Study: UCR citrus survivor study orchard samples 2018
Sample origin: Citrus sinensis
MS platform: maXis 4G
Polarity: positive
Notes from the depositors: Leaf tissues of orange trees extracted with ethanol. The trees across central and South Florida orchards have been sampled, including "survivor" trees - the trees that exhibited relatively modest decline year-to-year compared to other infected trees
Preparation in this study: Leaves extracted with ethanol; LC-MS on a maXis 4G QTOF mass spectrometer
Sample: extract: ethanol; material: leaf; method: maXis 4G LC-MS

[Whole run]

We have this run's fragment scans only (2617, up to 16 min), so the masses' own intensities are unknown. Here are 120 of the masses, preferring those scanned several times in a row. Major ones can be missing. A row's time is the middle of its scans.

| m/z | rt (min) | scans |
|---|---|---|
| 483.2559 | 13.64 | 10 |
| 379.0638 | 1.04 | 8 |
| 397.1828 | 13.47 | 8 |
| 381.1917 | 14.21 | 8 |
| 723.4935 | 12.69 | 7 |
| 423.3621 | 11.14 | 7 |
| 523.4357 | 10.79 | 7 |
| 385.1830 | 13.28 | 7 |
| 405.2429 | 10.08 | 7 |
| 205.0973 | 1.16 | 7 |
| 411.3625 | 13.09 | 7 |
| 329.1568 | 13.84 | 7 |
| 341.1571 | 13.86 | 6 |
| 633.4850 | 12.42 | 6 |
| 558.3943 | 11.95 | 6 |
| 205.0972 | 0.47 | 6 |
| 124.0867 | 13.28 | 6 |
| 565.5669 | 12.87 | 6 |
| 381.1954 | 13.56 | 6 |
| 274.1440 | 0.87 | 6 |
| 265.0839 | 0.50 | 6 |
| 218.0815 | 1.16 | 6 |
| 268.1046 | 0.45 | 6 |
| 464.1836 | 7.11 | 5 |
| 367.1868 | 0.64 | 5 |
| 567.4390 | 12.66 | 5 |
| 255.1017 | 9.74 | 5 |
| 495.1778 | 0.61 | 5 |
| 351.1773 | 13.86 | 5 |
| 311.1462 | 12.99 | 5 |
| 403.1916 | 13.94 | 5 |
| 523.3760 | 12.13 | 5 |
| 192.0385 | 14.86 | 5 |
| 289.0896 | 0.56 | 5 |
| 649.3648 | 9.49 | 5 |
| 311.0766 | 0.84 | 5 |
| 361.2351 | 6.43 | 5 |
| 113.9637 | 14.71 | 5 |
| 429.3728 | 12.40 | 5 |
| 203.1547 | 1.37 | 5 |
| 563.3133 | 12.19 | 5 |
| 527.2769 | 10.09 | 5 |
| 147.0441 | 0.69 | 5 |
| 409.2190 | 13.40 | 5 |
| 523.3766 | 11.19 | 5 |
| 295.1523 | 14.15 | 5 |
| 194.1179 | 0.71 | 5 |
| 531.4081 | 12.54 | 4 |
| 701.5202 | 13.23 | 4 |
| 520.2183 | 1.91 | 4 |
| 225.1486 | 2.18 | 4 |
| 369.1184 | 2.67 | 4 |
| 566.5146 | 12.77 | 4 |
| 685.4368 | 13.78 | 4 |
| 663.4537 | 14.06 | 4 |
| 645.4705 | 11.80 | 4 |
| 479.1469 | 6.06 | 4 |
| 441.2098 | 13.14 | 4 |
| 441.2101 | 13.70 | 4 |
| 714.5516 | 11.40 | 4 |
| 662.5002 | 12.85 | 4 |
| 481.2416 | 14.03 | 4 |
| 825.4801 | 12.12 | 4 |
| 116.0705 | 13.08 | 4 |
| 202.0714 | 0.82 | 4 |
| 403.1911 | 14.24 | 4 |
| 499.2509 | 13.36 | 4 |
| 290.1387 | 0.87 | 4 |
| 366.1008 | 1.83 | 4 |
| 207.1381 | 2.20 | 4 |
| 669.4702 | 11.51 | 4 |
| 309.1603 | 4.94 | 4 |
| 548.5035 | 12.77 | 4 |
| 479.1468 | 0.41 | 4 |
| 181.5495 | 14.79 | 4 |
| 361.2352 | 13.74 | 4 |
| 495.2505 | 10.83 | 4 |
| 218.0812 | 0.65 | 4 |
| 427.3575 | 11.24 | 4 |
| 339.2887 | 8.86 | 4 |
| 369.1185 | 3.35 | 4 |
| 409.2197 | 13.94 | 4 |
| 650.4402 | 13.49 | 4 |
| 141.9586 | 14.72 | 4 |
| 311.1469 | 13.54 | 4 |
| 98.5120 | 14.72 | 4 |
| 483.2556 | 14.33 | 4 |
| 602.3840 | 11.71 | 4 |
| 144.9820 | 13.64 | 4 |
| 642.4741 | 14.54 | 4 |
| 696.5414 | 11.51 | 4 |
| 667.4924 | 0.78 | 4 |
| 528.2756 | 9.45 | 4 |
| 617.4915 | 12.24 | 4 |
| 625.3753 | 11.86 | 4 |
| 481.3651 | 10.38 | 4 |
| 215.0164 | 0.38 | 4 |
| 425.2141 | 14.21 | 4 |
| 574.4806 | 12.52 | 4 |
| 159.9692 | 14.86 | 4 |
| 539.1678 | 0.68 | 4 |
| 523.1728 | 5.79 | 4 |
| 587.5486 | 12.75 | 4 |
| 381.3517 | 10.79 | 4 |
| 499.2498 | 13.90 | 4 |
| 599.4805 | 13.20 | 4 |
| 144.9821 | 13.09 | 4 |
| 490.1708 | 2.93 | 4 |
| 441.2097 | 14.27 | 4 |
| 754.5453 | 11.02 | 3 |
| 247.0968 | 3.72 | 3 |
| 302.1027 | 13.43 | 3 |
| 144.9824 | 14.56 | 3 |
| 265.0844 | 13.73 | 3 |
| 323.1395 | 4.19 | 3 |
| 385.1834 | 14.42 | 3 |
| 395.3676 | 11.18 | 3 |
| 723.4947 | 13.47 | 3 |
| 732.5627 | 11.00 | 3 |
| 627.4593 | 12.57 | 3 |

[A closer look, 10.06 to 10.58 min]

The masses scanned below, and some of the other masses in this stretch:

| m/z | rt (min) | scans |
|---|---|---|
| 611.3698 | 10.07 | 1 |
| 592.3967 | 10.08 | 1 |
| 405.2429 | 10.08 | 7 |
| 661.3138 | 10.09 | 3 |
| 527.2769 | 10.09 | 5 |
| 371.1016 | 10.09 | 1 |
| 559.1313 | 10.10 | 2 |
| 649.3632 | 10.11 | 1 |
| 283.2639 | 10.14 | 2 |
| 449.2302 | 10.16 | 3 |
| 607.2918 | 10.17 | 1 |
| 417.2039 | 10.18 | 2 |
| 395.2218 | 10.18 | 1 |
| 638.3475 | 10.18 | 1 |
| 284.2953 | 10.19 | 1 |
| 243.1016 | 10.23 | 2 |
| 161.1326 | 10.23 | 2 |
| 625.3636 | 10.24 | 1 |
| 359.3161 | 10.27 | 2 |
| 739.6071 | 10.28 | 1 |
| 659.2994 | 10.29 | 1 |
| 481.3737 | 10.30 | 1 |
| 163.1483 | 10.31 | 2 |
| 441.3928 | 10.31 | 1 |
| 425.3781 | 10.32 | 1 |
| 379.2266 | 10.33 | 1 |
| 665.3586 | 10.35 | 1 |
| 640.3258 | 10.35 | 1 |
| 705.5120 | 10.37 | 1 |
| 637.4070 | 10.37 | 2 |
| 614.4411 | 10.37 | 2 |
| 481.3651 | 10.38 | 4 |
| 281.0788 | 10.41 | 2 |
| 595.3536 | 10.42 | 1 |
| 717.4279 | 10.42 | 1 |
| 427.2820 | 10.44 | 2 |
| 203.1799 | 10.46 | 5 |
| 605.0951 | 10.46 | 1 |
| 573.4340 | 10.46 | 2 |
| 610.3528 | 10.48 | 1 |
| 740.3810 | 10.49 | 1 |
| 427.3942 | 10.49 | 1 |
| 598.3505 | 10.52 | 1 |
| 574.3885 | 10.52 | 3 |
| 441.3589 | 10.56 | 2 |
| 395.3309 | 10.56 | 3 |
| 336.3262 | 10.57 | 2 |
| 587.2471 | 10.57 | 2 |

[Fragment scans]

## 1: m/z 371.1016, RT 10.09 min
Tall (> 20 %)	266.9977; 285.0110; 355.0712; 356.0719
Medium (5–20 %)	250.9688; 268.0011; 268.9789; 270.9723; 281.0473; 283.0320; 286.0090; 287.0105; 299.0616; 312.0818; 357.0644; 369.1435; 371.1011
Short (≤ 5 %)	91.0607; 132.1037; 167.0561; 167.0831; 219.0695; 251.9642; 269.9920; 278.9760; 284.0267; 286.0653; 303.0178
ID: Reads as siloxane background ion. (p = 0.95)

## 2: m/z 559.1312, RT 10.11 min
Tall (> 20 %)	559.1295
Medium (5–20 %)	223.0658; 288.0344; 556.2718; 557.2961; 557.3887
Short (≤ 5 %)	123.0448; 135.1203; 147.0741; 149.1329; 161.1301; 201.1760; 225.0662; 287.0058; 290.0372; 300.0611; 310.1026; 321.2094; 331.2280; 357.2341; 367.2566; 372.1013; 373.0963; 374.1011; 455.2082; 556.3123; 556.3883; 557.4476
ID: Small ions: 149.1329 C11H17+, 123.0448 C7H7O2+.

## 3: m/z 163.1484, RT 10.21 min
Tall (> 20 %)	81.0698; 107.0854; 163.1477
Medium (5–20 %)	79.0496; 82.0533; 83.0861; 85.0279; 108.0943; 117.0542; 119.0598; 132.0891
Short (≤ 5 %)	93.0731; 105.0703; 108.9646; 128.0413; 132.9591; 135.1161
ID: The ion is C12H19+. (p = 0.98).
Peaks: 163.1477: precursor | 135.1161: C10H15+ loss of C2H4 | 107.0854: C8H11+ loss of C4H8 | 105.0703: C8H9+ loss of C4H10 | 83.0861: C6H11+ loss of C6H8 | 81.0698: C6H9+ loss of C6H10

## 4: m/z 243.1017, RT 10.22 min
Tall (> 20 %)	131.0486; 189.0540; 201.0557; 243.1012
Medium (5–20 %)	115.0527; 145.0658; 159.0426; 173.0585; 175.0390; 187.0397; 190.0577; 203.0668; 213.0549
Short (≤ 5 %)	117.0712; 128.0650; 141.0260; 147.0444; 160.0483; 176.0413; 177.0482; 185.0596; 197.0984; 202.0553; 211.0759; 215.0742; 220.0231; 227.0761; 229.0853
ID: The ion is C15H15O3+. (p = 1.00).
Peaks: 243.1012: precursor | 229.0853: C14H13O3+ loss of CH2 | 213.0549: C13H9O3+ loss of C2H6 | 211.0759: C14H11O2+ loss of CH4O | 201.0557: C12H9O3+ loss of C3H6 | 189.0540: C11H9O3+ loss of C4H6 | 187.0397: C11H7O3+ loss of C4H8 | 185.0596: C12H9O2+ loss of C3H6O | 175.0390: C10H7O3+ loss of C5H8 | 173.0585: C11H9O2+ loss of C4H6O | 147.0444: C9H7O2+ loss of C6H8O | 145.0658: C10H9O+ loss of C5H6O2 | 131.0486: C9H7O+ loss of C6H8O2

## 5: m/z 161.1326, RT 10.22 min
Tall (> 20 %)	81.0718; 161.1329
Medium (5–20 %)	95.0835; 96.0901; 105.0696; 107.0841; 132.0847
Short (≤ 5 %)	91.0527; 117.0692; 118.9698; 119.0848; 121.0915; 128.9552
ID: The ion is C12H17+. A better scan would help confirm this.

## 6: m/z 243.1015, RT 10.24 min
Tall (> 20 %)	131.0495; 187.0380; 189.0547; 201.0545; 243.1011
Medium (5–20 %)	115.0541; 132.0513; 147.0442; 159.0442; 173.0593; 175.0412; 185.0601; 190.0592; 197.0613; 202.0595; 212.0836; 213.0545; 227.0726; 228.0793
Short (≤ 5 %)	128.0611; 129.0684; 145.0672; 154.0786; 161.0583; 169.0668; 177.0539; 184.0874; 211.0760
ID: The ion is C15H15O3+. (p = 1.00).
Peaks: 243.1011: precursor | 213.0545: C13H9O3+ loss of C2H6 | 211.0760: C14H11O2+ loss of CH4O | 201.0545: C12H9O3+ loss of C3H6 | 189.0547: C11H9O3+ loss of C4H6 | 187.0380: C11H7O3+ loss of C4H8 | 185.0601: C12H9O2+ loss of C3H6O | 177.0539: C10H9O3+ loss of C5H6 | 173.0593: C11H9O2+ loss of C4H6O | 159.0442: C10H7O2+ loss of C5H8O | 147.0442: C9H7O2+ loss of C6H8O | 131.0495: C9H7O+ loss of C6H8O2 | 115.0541: C9H7+ loss of C6H8O3

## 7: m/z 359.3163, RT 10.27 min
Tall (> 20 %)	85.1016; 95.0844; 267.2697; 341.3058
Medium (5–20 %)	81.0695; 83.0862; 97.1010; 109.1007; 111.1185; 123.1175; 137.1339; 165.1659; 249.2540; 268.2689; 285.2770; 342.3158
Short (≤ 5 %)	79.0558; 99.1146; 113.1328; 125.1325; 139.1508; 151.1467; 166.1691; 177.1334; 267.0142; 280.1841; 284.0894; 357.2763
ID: Probably MG 18:0, C21H42O4, as [M+H]+. (p = 0.75).
Peaks: 341.3058: C21H41O3+ loss of H2O | 285.2770: C18H37O2+ loss of C3H6O2 | 267.2697: C18H35O+ loss of C3H8O3 | 125.1325: C9H17+ | 123.1175: C9H15+ | 109.1007: C8H13+ | 97.1010: C7H13+ | 85.1016: C6H13+ | 83.0862: C6H11+ | 81.0695: C6H9+

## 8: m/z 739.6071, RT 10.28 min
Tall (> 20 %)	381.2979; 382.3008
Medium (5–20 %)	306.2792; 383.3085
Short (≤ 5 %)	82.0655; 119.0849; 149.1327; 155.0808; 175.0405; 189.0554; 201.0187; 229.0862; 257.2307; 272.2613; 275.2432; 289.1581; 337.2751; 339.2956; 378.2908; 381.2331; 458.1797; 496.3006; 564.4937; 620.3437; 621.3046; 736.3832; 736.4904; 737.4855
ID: Comes out with scan 7, and together they fit one molecule, C21H42O4, as [M+H]+ there and [2M+Na]+ here. That would make the ion C42H84NaO8+.

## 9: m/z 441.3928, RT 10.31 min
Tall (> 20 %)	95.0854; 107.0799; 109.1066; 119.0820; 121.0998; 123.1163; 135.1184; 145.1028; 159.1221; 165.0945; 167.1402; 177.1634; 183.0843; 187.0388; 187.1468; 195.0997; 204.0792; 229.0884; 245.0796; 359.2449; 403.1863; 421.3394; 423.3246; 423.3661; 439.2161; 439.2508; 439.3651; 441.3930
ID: Best ion formula, uncertain: C27H53O4+. A better scan would help confirm this. Much of the strong signal is not assigned to this ion.

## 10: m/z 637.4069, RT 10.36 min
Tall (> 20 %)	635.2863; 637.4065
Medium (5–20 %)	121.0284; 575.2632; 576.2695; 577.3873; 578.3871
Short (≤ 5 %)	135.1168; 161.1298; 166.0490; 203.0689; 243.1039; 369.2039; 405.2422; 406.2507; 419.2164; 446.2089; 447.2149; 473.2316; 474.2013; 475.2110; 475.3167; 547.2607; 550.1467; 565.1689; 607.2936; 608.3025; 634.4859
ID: Best ion formula, uncertain: C37H58NaO7+.

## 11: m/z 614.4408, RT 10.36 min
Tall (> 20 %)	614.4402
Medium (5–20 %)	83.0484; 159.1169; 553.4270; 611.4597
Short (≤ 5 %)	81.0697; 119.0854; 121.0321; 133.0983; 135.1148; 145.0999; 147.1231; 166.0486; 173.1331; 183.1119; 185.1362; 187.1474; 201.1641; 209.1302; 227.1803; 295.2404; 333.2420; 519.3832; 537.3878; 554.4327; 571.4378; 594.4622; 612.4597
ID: Best ion formula, uncertain: C37H60NO6+. (p = 0.58).
Peaks: 614.4402: precursor | 571.4378: C36H59O5+ loss of HNCO | 553.4270: C36H57O4+ loss of CH3NO2 | 519.3832: C35H51O3+ | 333.2420: C21H33O3+ | 295.2404: C22H31+ | 227.1803: C17H23+ | 201.1641: C15H21+ | 187.1474: C14H19+ | 173.1331: C13H17+ | 159.1169: C12H15+ | 119.0854: C9H11+ | 83.0484: C5H7O+ | 81.0697: C6H9+

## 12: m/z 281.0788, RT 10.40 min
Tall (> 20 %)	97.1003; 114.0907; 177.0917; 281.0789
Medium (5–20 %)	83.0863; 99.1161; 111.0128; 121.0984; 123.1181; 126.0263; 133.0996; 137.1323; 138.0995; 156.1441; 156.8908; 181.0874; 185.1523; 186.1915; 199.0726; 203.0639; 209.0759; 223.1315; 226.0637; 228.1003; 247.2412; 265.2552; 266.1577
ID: Best ion formula, uncertain: C15H14NaO4+. A better scan would help confirm this.

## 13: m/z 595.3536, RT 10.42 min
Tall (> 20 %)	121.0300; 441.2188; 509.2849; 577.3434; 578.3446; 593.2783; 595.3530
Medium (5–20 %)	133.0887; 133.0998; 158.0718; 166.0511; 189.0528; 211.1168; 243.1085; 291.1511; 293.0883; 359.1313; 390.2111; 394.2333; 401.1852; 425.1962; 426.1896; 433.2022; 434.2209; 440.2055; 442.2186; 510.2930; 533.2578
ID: Losses from the precursor: H2O to 577.3434.

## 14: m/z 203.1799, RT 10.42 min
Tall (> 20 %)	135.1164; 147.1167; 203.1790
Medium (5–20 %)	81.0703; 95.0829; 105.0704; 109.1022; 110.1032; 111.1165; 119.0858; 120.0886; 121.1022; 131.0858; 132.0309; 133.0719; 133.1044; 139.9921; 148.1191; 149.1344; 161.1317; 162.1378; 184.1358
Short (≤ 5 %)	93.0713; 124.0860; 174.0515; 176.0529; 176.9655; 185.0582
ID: The ion is C15H23+. (p = 1.00).
Peaks: 203.1790: precursor | 161.1317: C12H17+ loss of C3H6 | 147.1167: C11H15+ loss of C4H8 | 135.1164: C10H15+ loss of C5H8 | 131.0858: C10H11+ loss of C5H12 | 121.1022: C9H13+ loss of C6H10 | 119.0858: C9H11+ loss of C6H12 | 111.1165: C8H15+ loss of C7H8 | 105.0704: C8H9+ loss of C7H14 | 81.0703: C6H9+ loss of C9H14

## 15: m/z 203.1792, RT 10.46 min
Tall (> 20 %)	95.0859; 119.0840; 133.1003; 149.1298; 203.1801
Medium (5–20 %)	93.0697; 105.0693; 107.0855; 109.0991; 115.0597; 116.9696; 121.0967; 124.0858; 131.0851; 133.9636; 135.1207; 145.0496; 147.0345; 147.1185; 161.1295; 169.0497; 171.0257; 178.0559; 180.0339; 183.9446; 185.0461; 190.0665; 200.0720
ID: The ion is C15H23+.

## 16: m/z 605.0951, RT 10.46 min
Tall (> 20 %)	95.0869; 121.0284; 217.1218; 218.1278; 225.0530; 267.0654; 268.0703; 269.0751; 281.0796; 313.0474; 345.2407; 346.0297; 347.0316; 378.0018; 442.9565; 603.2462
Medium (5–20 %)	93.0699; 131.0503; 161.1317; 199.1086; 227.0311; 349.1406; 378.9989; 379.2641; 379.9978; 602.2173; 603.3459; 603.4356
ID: Small ions: 161.1317 C12H17+, 93.0699 C7H9+.

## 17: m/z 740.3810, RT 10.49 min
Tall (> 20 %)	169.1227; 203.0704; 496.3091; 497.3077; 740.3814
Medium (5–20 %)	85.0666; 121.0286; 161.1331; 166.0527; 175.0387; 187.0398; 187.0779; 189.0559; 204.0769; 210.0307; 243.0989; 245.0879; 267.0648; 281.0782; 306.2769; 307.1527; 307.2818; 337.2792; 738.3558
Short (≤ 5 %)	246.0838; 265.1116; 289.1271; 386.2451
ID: Small ions: 169.1227 C10H17O2+, 161.1331 C12H17+.

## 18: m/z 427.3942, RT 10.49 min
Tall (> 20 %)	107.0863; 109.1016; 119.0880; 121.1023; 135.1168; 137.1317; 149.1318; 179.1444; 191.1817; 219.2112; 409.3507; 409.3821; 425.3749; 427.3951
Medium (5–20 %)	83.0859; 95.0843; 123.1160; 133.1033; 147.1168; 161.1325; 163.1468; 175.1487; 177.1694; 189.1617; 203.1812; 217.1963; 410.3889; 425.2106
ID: C30H51O+; most likely C30H50O as [M+H]+. No structure assigned.

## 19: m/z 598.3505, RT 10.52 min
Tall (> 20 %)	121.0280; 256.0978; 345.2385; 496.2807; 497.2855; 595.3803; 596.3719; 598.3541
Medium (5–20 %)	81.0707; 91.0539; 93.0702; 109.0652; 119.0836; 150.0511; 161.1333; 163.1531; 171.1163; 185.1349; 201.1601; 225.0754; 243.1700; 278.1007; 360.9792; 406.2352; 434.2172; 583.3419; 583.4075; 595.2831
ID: Small ions: 171.1163 C13H15+, 161.1333 C12H17+, 109.0652 C7H9O+, 93.0702 C7H9+, 91.0539 C7H7+, 81.0707 C6H9+. Often a marker: 91.0539 (benzyl or tropylium); isomers are possible.

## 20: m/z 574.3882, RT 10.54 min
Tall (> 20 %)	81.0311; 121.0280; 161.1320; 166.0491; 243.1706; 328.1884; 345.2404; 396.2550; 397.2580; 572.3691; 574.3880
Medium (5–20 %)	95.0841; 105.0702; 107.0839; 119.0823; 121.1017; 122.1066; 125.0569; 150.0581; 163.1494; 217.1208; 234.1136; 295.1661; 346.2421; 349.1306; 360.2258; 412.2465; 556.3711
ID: Small ions: 161.1320 C12H17+, 121.1017 C9H13+, 105.0702 C8H9+.

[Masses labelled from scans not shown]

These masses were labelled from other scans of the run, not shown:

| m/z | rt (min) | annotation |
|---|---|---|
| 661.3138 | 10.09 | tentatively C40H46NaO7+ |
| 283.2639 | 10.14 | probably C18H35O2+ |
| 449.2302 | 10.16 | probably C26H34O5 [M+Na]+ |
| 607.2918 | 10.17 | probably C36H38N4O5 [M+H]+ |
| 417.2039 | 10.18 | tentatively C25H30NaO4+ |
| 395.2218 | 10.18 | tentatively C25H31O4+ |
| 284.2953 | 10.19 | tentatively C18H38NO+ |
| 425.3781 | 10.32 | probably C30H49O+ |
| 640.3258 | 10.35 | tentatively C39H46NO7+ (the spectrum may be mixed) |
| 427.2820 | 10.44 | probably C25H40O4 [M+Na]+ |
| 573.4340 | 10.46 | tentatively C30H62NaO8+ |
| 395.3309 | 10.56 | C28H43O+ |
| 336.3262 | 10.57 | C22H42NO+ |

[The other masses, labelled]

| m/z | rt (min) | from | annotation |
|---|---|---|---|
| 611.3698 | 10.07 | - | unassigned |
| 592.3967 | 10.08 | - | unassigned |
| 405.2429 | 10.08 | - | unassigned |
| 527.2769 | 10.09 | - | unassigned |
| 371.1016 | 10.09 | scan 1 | probably a siloxane background ion |
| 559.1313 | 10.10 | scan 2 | unassigned |
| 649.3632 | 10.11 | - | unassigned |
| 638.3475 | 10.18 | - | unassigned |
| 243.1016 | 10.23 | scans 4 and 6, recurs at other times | C15H15O3+ (perhaps background, or a peak's tail) |
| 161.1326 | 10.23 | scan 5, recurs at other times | probably C12H17+ (perhaps background, or a peak's tail) |
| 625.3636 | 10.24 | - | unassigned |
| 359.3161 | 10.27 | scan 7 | likely MG 18:0, C21H42O4 [M+H]+ |
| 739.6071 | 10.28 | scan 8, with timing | probably [2M+Na]+ of the molecule that gives 359.3161 (likely MG 18:0) |
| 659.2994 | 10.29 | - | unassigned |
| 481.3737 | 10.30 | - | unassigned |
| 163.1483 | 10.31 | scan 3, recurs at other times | C12H19+ (perhaps background, or a peak's tail) |
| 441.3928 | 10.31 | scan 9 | tentatively C27H53O4+ (the spectrum may be mixed) |
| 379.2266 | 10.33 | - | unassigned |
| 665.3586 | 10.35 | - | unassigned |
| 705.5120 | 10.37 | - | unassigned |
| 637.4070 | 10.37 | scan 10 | tentatively C37H58NaO7+ |
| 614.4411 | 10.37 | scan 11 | tentatively C37H60NO6+ |
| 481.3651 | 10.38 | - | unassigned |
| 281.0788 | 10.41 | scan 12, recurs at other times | tentatively C15H14NaO4+ (perhaps background, or a peak's tail) |
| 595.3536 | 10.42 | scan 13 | unassigned |
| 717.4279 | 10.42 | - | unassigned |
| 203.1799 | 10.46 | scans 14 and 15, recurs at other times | C15H23+ (perhaps background, or a peak's tail) |
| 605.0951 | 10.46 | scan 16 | unassigned |
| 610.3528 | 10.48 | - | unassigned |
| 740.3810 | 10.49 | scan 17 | unassigned |
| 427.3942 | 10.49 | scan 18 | probably C30H50O [M+H]+ |
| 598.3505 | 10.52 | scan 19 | unassigned |
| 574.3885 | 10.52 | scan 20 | unassigned |
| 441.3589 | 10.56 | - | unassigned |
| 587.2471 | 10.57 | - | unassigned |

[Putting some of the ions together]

- At 10.27 min, 2 masses probably come from one molecule, likely MG 18:0 (C21H42O4): 359.3161 [M+H]+ and 739.6071 [2M+Na]+.